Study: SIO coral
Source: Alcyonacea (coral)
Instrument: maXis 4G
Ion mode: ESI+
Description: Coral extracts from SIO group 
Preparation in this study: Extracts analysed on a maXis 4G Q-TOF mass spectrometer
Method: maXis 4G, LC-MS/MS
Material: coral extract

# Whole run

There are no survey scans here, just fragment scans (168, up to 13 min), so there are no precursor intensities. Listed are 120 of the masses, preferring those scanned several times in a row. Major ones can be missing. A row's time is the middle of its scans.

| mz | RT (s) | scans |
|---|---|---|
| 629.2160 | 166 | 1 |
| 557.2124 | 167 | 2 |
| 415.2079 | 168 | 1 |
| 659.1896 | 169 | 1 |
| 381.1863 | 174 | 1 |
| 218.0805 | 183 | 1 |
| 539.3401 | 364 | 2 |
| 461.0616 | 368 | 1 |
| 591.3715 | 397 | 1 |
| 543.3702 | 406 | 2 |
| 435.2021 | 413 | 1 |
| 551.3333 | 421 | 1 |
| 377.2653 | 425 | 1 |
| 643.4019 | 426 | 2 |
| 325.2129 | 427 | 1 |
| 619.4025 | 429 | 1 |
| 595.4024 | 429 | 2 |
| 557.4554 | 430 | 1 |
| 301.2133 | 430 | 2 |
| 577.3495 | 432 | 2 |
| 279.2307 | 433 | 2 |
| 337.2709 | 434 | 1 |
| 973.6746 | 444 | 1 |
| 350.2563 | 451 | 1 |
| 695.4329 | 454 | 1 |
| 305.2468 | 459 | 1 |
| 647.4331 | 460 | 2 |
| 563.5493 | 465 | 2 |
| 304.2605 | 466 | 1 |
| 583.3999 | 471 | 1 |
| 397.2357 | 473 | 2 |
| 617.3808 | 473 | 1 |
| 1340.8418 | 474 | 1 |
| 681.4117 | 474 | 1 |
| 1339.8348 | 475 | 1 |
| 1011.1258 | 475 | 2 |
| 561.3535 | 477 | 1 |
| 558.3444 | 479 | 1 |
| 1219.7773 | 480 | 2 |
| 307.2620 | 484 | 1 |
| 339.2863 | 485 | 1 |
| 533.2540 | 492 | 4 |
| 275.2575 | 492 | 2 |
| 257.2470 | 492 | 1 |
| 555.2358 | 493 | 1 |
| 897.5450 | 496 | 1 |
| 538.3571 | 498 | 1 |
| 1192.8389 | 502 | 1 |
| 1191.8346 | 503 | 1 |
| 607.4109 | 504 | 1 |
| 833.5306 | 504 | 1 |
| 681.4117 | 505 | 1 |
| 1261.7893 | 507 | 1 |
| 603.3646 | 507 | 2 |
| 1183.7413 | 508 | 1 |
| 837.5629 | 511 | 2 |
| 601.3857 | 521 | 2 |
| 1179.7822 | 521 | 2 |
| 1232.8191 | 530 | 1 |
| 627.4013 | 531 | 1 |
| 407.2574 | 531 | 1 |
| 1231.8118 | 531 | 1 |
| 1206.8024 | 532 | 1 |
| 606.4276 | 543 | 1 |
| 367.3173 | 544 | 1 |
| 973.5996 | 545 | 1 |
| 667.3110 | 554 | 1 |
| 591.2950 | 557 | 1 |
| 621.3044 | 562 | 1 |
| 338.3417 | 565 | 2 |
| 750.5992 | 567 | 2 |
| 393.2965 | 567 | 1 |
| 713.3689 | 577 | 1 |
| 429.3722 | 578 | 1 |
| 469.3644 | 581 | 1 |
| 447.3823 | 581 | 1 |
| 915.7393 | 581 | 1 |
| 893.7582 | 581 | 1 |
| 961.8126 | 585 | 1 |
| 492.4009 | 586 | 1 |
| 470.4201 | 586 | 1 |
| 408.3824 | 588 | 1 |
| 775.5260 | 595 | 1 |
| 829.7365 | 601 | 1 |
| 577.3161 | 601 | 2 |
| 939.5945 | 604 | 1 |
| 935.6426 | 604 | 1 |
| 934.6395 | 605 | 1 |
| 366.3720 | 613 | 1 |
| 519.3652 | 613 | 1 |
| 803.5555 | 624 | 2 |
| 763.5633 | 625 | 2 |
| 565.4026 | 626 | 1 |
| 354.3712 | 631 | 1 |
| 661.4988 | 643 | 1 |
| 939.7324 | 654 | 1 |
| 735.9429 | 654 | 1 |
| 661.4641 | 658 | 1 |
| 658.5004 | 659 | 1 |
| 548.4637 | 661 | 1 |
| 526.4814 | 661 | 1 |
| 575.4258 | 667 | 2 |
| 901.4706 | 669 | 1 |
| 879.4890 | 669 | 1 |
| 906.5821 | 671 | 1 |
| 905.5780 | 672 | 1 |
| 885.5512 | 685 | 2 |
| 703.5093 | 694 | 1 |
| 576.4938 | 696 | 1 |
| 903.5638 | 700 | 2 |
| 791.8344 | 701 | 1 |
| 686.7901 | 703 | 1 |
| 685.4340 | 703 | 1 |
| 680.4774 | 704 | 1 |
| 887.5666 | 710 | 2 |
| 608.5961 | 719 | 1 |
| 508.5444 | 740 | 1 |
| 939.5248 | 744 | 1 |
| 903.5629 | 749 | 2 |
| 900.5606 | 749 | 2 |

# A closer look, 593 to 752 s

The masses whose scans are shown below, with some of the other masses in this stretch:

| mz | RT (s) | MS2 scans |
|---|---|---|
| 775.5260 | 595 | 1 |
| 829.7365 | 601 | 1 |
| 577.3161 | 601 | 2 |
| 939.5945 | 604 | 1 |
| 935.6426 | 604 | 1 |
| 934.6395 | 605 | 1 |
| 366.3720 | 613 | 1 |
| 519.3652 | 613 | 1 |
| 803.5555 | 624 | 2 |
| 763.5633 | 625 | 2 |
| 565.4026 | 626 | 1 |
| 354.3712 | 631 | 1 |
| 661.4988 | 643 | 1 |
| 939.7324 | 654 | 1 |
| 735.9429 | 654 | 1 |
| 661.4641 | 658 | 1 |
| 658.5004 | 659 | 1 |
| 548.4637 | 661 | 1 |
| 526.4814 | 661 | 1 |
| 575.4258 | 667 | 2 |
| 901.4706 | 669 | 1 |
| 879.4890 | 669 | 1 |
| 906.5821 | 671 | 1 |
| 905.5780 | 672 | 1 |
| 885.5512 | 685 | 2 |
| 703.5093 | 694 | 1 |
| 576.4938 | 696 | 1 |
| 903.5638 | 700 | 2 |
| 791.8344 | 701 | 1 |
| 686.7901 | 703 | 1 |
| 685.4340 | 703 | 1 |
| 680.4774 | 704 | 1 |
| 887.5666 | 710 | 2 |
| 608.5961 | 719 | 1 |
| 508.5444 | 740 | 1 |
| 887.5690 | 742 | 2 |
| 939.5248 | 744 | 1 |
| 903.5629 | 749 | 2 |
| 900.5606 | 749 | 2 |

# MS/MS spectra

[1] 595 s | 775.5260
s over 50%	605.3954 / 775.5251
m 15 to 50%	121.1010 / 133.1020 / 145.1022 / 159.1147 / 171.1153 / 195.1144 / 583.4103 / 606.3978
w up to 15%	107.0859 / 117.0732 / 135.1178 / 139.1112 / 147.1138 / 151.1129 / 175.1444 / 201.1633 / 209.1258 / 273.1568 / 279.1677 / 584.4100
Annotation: Ion formula probably C45H76O8P+.

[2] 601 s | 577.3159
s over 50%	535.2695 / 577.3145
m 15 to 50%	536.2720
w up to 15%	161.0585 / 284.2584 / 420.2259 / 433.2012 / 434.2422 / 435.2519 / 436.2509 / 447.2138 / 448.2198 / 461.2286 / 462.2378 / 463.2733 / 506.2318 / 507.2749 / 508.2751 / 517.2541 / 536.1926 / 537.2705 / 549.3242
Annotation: Neutral losses: C3H6 to 535.2695. No formula scored well. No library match.

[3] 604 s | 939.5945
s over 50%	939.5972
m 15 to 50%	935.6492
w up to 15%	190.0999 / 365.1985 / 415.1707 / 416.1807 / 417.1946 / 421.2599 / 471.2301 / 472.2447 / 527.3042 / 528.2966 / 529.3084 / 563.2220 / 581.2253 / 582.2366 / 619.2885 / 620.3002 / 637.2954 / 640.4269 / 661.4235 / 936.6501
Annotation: Ion formula probably C56H84NaO10+. This scan alone may not settle the call. (p = 0.82).
Peaks:
939.5972: C56H84NaO10+ precursor
640.4269: C37H61NaO7+•
563.2220: C30H36NaO9+
529.3084: C36H42NaO2+
472.2447: C27H36O7+•
415.1707: C21H28NaO7+

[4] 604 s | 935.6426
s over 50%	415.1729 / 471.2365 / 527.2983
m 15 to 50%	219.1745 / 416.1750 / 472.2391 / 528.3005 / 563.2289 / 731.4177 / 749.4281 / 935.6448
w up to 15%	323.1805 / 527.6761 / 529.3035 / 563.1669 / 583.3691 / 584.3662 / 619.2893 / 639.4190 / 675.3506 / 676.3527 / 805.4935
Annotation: [M+NH4]+ of C56H84O10; best candidate, uncertain: CC(C)(C)c1cc(CCC(=O)OCC(CO)(COC(=O)CCc2cc(C(C)(C)C)c(O)c(C(C)(C)C)c2)COC(=O)CCc2cc(C(C)(C)C)c(O)c(C(C)(C)C)c2)cc(C(C)(C)C)c1O. What was isolated is the M+1 isotope of that ion. (p = 0.56)

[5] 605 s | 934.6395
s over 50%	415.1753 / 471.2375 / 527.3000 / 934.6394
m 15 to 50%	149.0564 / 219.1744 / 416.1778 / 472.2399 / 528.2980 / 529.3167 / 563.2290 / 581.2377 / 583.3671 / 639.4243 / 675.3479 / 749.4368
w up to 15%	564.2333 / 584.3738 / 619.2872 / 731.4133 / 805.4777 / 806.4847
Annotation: Ion formula probably C56H88NO10+. This ion alone may not settle the call. (p = 0.82).
Peaks:
934.6394: C56H88NO10+ precursor
806.4847: C47H68NO10+
639.4243: C39H59O7+
584.3738: C38H50NO4+
583.3671: C31H53NO9+•
581.2377: C32H37O10+
527.3000: C31H43O7+
471.2375: C27H35O7+
415.1753: C23H27O7+
219.1744: C15H23O+

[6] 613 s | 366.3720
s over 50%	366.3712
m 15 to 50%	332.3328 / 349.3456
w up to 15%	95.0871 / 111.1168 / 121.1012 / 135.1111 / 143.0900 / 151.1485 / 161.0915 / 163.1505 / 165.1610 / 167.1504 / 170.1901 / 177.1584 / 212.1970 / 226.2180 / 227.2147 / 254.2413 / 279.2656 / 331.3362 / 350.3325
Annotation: The ion is C24H48NO+.

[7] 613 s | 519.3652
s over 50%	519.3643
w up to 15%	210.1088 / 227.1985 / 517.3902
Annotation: Ion formula probably C29H52NaO6+. This scan alone may not settle the call.

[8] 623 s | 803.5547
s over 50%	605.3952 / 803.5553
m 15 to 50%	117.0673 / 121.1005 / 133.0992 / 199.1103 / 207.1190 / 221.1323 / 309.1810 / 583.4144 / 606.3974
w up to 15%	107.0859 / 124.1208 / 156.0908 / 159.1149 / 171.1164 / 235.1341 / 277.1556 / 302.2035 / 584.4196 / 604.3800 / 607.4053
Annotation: Ion formula probably C49H75N2O7+. (p = 0.58).
Peaks:
803.5553: C49H75N2O7+ precursor
607.4053: C37H55N2O5+
605.3952: C37H53N2O5+
583.4144: C40H55O3+
309.1810: C16H25N2O4+
302.2035: C23H26+•
235.1341: C17H17N+•
221.1323: C17H17+
199.1103: C14H15O+
171.1164: C13H15+
121.1005: C9H13+
107.0859: C8H11+
Structure candidates for C49H74N2O7 [M+H]+, most likely first:
38% C=C(C=CC=C(CO)C1CCC2(C(CCCO)C(=C(C)C=O)CCC2(O)CCNC)C1O)C1CC=C(C)C(O)NC(CCOC)(C2CCCC2)Cc2cccc(c2)C1
62% not listed

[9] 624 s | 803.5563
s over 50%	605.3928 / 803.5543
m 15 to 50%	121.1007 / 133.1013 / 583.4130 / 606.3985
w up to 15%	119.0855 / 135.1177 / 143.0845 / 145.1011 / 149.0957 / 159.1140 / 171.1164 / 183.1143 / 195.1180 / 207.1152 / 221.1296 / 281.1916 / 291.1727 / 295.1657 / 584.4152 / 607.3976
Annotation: Tentatively CCCCCCCCCC=CC(=O)OCC(=CC=CC(C)=CC=CC=C(C)C=CC=C(C)C=CC1C(C)=CC(O)CC1(C)C)C(=O)CC1=C(C)CC(O)CC1(C)C or a related isomer (C52H76O5, [M+Na]+). (p = 0.53). Likely class: Prenol lipids.
Peaks:
803.5543: C52H76NaO5+ precursor
605.3928: C40H54NaO3+
295.1657: C18H24NaO2+
291.1727: C21H23O+
207.1152: C16H15+
171.1164: C13H15+
149.0957: C10H13O+
145.1011: C11H13+
143.0845: C11H11+
133.1013: C10H13+
121.1007: C9H13+
119.0855: C9H11+

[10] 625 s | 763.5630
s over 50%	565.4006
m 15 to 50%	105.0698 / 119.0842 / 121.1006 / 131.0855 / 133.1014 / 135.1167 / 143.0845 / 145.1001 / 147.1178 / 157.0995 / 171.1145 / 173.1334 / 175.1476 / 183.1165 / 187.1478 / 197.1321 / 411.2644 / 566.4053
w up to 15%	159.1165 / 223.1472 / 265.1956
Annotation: Low-mass fragments fit 159.1165 C12H15+, 145.1001 C11H13+, 143.0845 C11H11+, 135.1167 C10H15+, 133.1014 C10H13+, 131.0855 C10H11+, 121.1006 C9H13+, 105.0698 C8H9+. No formula scored well. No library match.

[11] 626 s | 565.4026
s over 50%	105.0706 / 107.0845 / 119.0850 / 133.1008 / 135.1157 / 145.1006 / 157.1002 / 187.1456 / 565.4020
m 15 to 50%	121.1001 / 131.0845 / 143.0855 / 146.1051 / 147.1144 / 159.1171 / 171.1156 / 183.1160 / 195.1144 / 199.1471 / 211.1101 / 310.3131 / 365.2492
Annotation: The ion is C40H53O2+. (p = 1.00). Likely class: Prenol lipids.
Peaks:
565.4020: C40H53O2+ precursor
211.1101: C15H15O+
199.1471: C15H19+
183.1160: C14H15+
171.1156: C13H15+
159.1171: C12H15+
157.1002: C12H13+
145.1006: C11H13+
143.0855: C11H11+
135.1157: C10H15+
133.1008: C10H13+
131.0845: C10H11+
121.1001: C9H13+
119.0850: C9H11+
107.0845: C8H11+

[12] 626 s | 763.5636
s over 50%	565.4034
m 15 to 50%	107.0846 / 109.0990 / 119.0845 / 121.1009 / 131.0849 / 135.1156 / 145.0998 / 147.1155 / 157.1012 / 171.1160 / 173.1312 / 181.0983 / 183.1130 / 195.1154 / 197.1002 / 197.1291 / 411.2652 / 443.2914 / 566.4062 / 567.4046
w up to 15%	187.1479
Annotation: Low-mass fragments fit 173.1312 C13H17+, 171.1160 C13H15+, 157.1012 C12H13+, 147.1155 C11H15+, 135.1156 C10H15+, 131.0849 C10H11+, 121.1009 C9H13+, 119.0845 C9H11+, 107.0846 C8H11+. No formula scored well. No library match.

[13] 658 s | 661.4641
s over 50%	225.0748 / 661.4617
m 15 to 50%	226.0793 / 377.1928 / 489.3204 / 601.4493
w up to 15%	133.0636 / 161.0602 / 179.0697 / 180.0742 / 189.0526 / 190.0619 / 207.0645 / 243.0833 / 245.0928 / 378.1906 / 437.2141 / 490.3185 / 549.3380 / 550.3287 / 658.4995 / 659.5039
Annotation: C37H66NaO8+; most likely C37H66O8 as [M+Na]+. No structure assigned. This scan alone may not settle the call. (p = 0.79).
Peaks:
661.4617: C37H66NaO8+ precursor
549.3380: C29H50NaO8+
437.2141: C21H34NaO8+
377.1928: C19H30NaO6+
243.0833: C9H16NaO6+
225.0748: C11H13O5+
207.0645: C11H11O4+
189.0526: C9H10NaO3+
179.0697: C10H11O3+
161.0602: C10H9O2+
133.0636: C9H9O+

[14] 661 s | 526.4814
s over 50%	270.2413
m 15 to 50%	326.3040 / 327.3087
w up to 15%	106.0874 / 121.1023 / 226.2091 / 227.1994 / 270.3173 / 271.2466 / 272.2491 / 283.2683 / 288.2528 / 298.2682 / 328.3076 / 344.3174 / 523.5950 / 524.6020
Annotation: Candidate ion formulas, none certain: C32H64NO4+, score 0.45. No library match.

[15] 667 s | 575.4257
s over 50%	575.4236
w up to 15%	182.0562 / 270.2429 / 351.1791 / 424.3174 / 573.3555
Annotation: Ion formula probably C33H60NaO6+. This scan alone may not settle the call.

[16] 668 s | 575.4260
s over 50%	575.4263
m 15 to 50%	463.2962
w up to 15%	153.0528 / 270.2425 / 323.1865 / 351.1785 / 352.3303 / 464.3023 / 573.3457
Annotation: Ion formula probably C33H60NaO6+. This scan alone may not settle the call.

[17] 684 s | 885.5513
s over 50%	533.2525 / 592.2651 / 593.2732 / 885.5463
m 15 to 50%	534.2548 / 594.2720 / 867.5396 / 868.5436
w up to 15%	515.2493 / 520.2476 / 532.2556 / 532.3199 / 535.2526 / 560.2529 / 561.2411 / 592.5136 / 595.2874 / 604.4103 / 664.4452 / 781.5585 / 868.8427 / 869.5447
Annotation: Ion formula probably C55H73N4O6+. This scan alone may not settle the call. (p = 0.75).
Peaks:
885.5463: C55H73N4O6+ precursor
868.5436: C55H72N4O5+•
867.5396: C55H71N4O5+ loss of H2O
664.4452: C43H58N3O3+
595.2874: C35H39N4O5+
593.2732: C35H37N4O5+
592.2651: C37H38NO6+
560.2529: C35H34N3O4+
535.2526: C29H35N4O6+
533.2525: C33H33N4O3+
532.3199: C37H42NO2+
520.2476: C34H34NO4+
Structure candidates for C55H72N4O6 [M+H]+, most likely first:
14% Pheophytin-b, C=Cc1c(C)c2cc3nc(c4c5[nH]c(cc6nc(cc1[nH]2)C(C=O)=C6CC)c(C)c5C(=O)C4C(=O)OC)C(CCC(=O)OCC=C(C)CCCC(C)CCCC(C)CCCC(C)C)C3C
6% C=CC1=C(C)c2cc3[nH]c(c4c5nc(cc6[nH]c(cc1n2)c(C=O)c6CC)C(C)=C5C(=O)C4C(=O)OC)C(CCC(=O)OCC=C(C)CCCC(C)CCCC(C)CCCC(C)C)C3C
3% CCC1=C(C)c2cc3[nH]c(cc4nc(c5c6[nH]c(cc1n2)c(C)c6C(O)=C5C(=O)OC)C(CCC(=O)OCC=C(C)CCCC(C)CCCC(C)CCCC(C)C)=C4C)c(C)c3C(C)=O
3% C=CC1=C(CO)c2cc3[nH]c(cc4nc(c5c6[nH]c(cc1n2)c(C)c6C(O)=C5C(=O)OC)C(CCC(=O)OCC=C(C)CCCC(C)CCCC(C)CCCC(C)C)C4C)c(C)c3C=C
3% C=Cc1c(C=O)c2cc3nc(c4c5[nH]c(cc6nc(cc1[nH]2)C(C)=C6CC)c(C)c5C(O)=C4C(=O)OC)C(CCC(=O)OCC=C(C)CCCC(C)CCCC(C)CCCC(C)C)C3C
71% not listed

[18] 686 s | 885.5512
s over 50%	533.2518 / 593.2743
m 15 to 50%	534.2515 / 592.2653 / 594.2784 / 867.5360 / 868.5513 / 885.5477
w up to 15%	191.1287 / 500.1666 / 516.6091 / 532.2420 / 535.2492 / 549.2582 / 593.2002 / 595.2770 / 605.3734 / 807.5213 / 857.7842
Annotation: Ion formula probably C55H73N4O6+. This scan alone may not settle the call. (p = 0.77).
Peaks:
885.5477: C55H73N4O6+ precursor
868.5513: C55H72N4O5+•
867.5360: C55H71N4O5+ loss of H2O
807.5213: C53H67N4O3+ loss of C2H6O3
593.2743: C35H37N4O5+
592.2653: C37H38NO6+
533.2518: C33H33N4O3+
532.2420: C30H34N3O6+
191.1287: C10H15N4+
Structure candidates for C55H72N4O6 [M+H]+, most likely first:
14% Pheophytin-b, C=Cc1c(C)c2cc3nc(c4c5[nH]c(cc6nc(cc1[nH]2)C(C=O)=C6CC)c(C)c5C(=O)C4C(=O)OC)C(CCC(=O)OCC=C(C)CCCC(C)CCCC(C)CCCC(C)C)C3C
6% C=CC1=C(C)c2cc3[nH]c(c4c5nc(cc6[nH]c(cc1n2)c(C=O)c6CC)C(C)=C5C(=O)C4C(=O)OC)C(CCC(=O)OCC=C(C)CCCC(C)CCCC(C)CCCC(C)C)C3C
3% CCC1=C(C)c2cc3[nH]c(cc4nc(c5c6[nH]c(cc1n2)c(C)c6C(O)=C5C(=O)OC)C(CCC(=O)OCC=C(C)CCCC(C)CCCC(C)CCCC(C)C)=C4C)c(C)c3C(C)=O
3% C=CC1=C(CO)c2cc3[nH]c(cc4nc(c5c6[nH]c(cc1n2)c(C)c6C(O)=C5C(=O)OC)C(CCC(=O)OCC=C(C)CCCC(C)CCCC(C)CCCC(C)C)C4C)c(C)c3C=C
3% C=Cc1c(C=O)c2cc3nc(c4c5[nH]c(cc6nc(cc1[nH]2)C(C)=C6CC)c(C)c5C(O)=C4C(=O)OC)C(CCC(=O)OCC=C(C)CCCC(C)CCCC(C)CCCC(C)C)C3C
71% not listed

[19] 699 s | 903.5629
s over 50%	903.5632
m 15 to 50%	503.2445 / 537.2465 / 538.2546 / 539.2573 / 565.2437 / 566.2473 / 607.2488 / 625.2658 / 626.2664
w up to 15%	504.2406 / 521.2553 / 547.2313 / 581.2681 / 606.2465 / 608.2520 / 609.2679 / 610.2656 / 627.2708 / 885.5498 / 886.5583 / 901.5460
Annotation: Ion formula probably C55H75N4O7+. The call may need more than this one scan. (p = 0.66).
Peaks:
903.5632: C55H75N4O7+ precursor
886.5583: C55H74N4O6+•
885.5498: C55H73N4O6+ loss of H2O
625.2658: C35H37N4O7+
610.2656: C36H38N2O7+•
609.2679: C35H37N4O6+
606.2465: C37H36NO7+
565.2437: C33H33N4O5+
547.2313: C33H31N4O4+
539.2573: C38H35O3+
537.2465: C32H33N4O4+
521.2553: C32H33N4O3+
504.2406: C33H32N2O3+•
503.2445: C32H31N4O2+
Structure candidates for C55H74N4O7 [M+H]+, most likely first:
11% C=Cc1c(C)c2cc3nc(c4c5nc(cc6[nH]c(cc1[nH]2)c(C)c6CC)C(C)=C5C(=O)OC4(O)C(=O)OC)C(CCC(=O)OCC=C(C)CCCC(C)CCCC(C)CCCC(C)C)C3C
89% not listed

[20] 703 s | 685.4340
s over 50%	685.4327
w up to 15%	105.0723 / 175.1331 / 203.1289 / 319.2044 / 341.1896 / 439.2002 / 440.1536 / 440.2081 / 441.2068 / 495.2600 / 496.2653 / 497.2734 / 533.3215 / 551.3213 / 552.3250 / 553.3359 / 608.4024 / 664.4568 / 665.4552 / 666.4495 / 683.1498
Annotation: Ion formula probably C42H63NaO4P+. This ion alone may not settle the call.

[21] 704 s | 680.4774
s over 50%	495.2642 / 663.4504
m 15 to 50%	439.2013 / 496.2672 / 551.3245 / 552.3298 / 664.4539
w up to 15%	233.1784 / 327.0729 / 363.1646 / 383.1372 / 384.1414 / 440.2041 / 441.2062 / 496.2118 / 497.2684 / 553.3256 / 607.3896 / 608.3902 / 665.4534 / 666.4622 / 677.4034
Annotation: Likely Tris(2,4-di-tert-butylphenyl)phosphate, CC(C)(C)c1ccc(OP(=O)(Oc2ccc(C(C)(C)C)cc2C(C)(C)C)Oc2ccc(C(C)(C)C)cc2C(C)(C)C)c(C(C)(C)C)c1 (C42H63O4P, [M+NH4]+). (p = 0.78). Likely class: Organic phosphoric acids and derivatives.
Peaks:
665.4534: C41H64NO4P+•
663.4504: C42H64O4P+ loss of NH3
607.3896: C38H56O4P+ loss of C4H11N
551.3245: C34H48O4P+
495.2642: C30H40O4P+
439.2013: C26H32O4P+
Structure candidates for C42H63O4P [M+NH4]+, most likely first:
78% Tris(2,4-di-tert-butylphenyl)phosphate, CC(C)(C)c1ccc(OP(=O)(Oc2ccc(C(C)(C)C)cc2C(C)(C)C)Oc2ccc(C(C)(C)C)cc2C(C)(C)C)c(C(C)(C)C)c1
22% not listed

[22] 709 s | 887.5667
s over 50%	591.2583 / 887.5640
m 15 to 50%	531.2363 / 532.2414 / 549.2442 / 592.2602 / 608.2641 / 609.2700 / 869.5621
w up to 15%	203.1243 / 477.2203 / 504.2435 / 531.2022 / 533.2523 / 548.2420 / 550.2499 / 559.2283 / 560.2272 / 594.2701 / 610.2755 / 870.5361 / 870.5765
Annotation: Ion formula probably C55H75N4O6+. This scan alone may not settle the call. (p = 0.69).
Peaks:
887.5640: C55H75N4O6+ precursor
870.5361: C55H72N3O6+ loss of NH3
609.2700: C35H37N4O6+
608.2641: C35H36N4O6+•
594.2701: C36H38N2O6+•
591.2583: C35H35N4O5+
560.2272: C35H32N2O5+•
548.2420: C35H34NO5+
533.2523: C33H33N4O3+
532.2414: C30H34N3O6+
531.2363: C33H31N4O3+
531.2022: C32H27N4O4+
477.2203: C36H29O+
Structure candidates for C55H74N4O6 [M+H]+, most likely first:
24% Bacteriochlorophyll B, CC=C1c2cc3[nH]c4c(c3C)C(=O)C(C(=O)OC)c4c3nc(cc4[nH]c(cc(n2)C1C)c(C(C)=O)c4C)C(C)C3CCC(=O)OCC=C(C)CCCC(C)CCCC(C)CCCC(C)C
3% C=Cc1c2[nH]c(c1C)C=C1NC(=C3c4[nH]c(c(C)c4C(=O)C3C(=O)OC)C=c3[nH]c(c(C=O)c3CC)=C2)C(CCC(=O)OCC=C(C)CCCC(C)CCCC(C)CCCC(C)C)C1C
73% not listed

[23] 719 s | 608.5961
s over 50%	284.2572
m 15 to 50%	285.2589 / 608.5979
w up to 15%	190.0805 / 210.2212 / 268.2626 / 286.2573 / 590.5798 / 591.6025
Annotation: A weak lead: Cer 39:1;O2, C39H77NO3, [M+H]+. (p = 0.61).
Peaks:
608.5979: C39H78NO3+ precursor
284.2572: C17H34NO2+
268.2626: C17H34NO+
210.2212: C14H28N+

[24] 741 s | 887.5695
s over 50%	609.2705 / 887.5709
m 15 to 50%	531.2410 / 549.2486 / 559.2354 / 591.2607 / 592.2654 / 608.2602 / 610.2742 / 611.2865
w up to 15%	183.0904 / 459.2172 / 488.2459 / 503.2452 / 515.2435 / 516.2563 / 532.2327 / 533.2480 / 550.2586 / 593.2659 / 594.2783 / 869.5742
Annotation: Ion formula probably C55H75N4O6+. (p = 0.58). Likely class: Tetrapyrroles and derivatives.
Peaks:
887.5709: C55H75N4O6+ precursor
611.2865: C35H39N4O6+
609.2705: C35H37N4O6+
608.2602: C35H36N4O6+•
591.2607: C35H35N4O5+
559.2354: C36H33NO5+•
550.2586: C35H36NO5+
549.2486: C33H33N4O4+
533.2480: C30H35N3O6+•
531.2410: C35H33NO4+•
503.2452: C32H31N4O2+
183.0904: C12H11N2+
Structure candidates for C55H74N4O6 [M+H]+, most likely first:
21% Bacteriochlorophyll B, CC=C1c2cc3[nH]c4c(c3C)C(=O)C(C(=O)OC)c4c3nc(cc4[nH]c(cc(n2)C1C)c(C(C)=O)c4C)C(C)C3CCC(=O)OCC=C(C)CCCC(C)CCCC(C)CCCC(C)C
4% C=Cc1c2[nH]c(c1C)C=C1NC(=C3c4[nH]c(c(C)c4C(=O)C3C(=O)OC)C=c3[nH]c(c(C=O)c3CC)=C2)C(CCC(=O)OCC=C(C)CCCC(C)CCCC(C)CCCC(C)C)C1C
75% not listed

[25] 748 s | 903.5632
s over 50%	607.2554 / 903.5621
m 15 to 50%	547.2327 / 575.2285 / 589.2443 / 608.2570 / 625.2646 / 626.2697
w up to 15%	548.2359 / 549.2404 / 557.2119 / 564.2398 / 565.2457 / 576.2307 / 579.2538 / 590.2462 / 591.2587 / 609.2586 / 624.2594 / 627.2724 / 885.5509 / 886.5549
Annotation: Ion formula probably C55H75N4O7+. The call may need more than this one scan. (p = 0.58).
Peaks:
903.5621: C55H75N4O7+ precursor
885.5509: C55H73N4O6+ loss of H2O
625.2646: C35H37N4O7+
607.2554: C35H35N4O6+
591.2587: C35H35N4O5+
589.2443: C35H33N4O5+
575.2285: C34H31N4O5+
565.2457: C33H33N4O5+
547.2327: C33H31N4O4+

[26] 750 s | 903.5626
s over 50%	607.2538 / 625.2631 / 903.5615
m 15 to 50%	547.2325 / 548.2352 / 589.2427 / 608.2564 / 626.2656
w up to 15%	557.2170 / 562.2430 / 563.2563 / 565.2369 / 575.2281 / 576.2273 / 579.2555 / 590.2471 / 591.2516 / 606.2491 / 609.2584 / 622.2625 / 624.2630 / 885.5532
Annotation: Ion formula probably C55H75N4O7+. The call may need more than this one scan. (p = 0.70).
Peaks:
903.5615: C55H75N4O7+ precursor
885.5532: C55H73N4O6+ loss of H2O
625.2631: C35H37N4O7+
607.2538: C35H35N4O6+
606.2491: C37H36NO7+
589.2427: C35H33N4O5+
579.2555: C34H35N4O5+
575.2281: C34H31N4O5+
548.2352: C30H34N3O7+
547.2325: C33H31N4O4+

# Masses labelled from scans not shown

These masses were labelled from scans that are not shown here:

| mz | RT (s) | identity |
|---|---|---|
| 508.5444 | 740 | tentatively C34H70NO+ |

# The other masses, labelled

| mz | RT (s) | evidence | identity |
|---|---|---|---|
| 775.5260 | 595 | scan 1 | tentatively C45H76O8P+ |
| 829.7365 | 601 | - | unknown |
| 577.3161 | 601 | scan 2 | unknown |
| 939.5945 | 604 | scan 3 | tentatively C56H84NaO10+ |
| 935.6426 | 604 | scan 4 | perhaps an isotope peak of C56H88NO10+ |
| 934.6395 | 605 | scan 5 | tentatively C56H88NO10+ |
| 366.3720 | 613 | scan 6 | probably C24H48NO+ |
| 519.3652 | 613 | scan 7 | tentatively C29H52NaO6+ |
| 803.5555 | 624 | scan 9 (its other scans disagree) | tentatively CCCCCCCCCC=CC(=O)OCC(=CC=CC(C)=CC=CC=C(C)C=CC=C(C)C=CC1C(C)=CC(O)CC1(C)C)C(=O)CC1=C(C)CC(O)CC1(C)C or an isomer, C52H76O5 [M+Na]+ |
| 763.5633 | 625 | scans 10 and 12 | unknown |
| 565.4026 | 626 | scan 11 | C40H53O2+ |
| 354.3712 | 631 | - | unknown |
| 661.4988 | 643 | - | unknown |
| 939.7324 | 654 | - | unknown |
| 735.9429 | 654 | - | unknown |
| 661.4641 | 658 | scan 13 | probably C37H66O8 [M+Na]+ |
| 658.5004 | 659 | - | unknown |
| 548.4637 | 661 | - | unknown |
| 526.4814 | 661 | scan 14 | unknown |
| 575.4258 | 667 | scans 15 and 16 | tentatively C33H60NaO6+ |
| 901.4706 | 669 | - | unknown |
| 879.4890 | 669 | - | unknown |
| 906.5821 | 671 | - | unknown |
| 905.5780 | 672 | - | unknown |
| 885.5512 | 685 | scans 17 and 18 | tentatively C55H73N4O6+ |
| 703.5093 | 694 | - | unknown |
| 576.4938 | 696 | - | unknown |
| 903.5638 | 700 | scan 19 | tentatively C55H75N4O7+ |
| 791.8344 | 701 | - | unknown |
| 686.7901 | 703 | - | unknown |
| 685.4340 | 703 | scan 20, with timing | probably [M+Na]+ of the molecule that gives 680.4774 (likely Tris(2,4-di-tert-butylphenyl)phosphate), usually a lab contaminant |
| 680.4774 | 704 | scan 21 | likely Tris(2,4-di-tert-butylphenyl)phosphate, C42H63O4P [M+NH4]+, usually a lab contaminant |
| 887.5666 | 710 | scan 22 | tentatively C55H75N4O6+ |
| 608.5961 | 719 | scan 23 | tentatively Cer 39:1;O2, C39H77NO3 [M+H]+ |
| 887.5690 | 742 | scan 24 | tentatively C55H75N4O6+ |
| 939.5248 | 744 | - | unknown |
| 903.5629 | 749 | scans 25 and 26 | tentatively C55H75N4O7+ |
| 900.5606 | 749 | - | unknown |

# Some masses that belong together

- At 704 s, 2 masses probably come from one molecule, likely Tris(2,4-di-tert-butylphenyl)phosphate (C42H63O4P), usually a lab contaminant: 680.4774 [M+NH4]+ and 685.4340 [M+Na]+.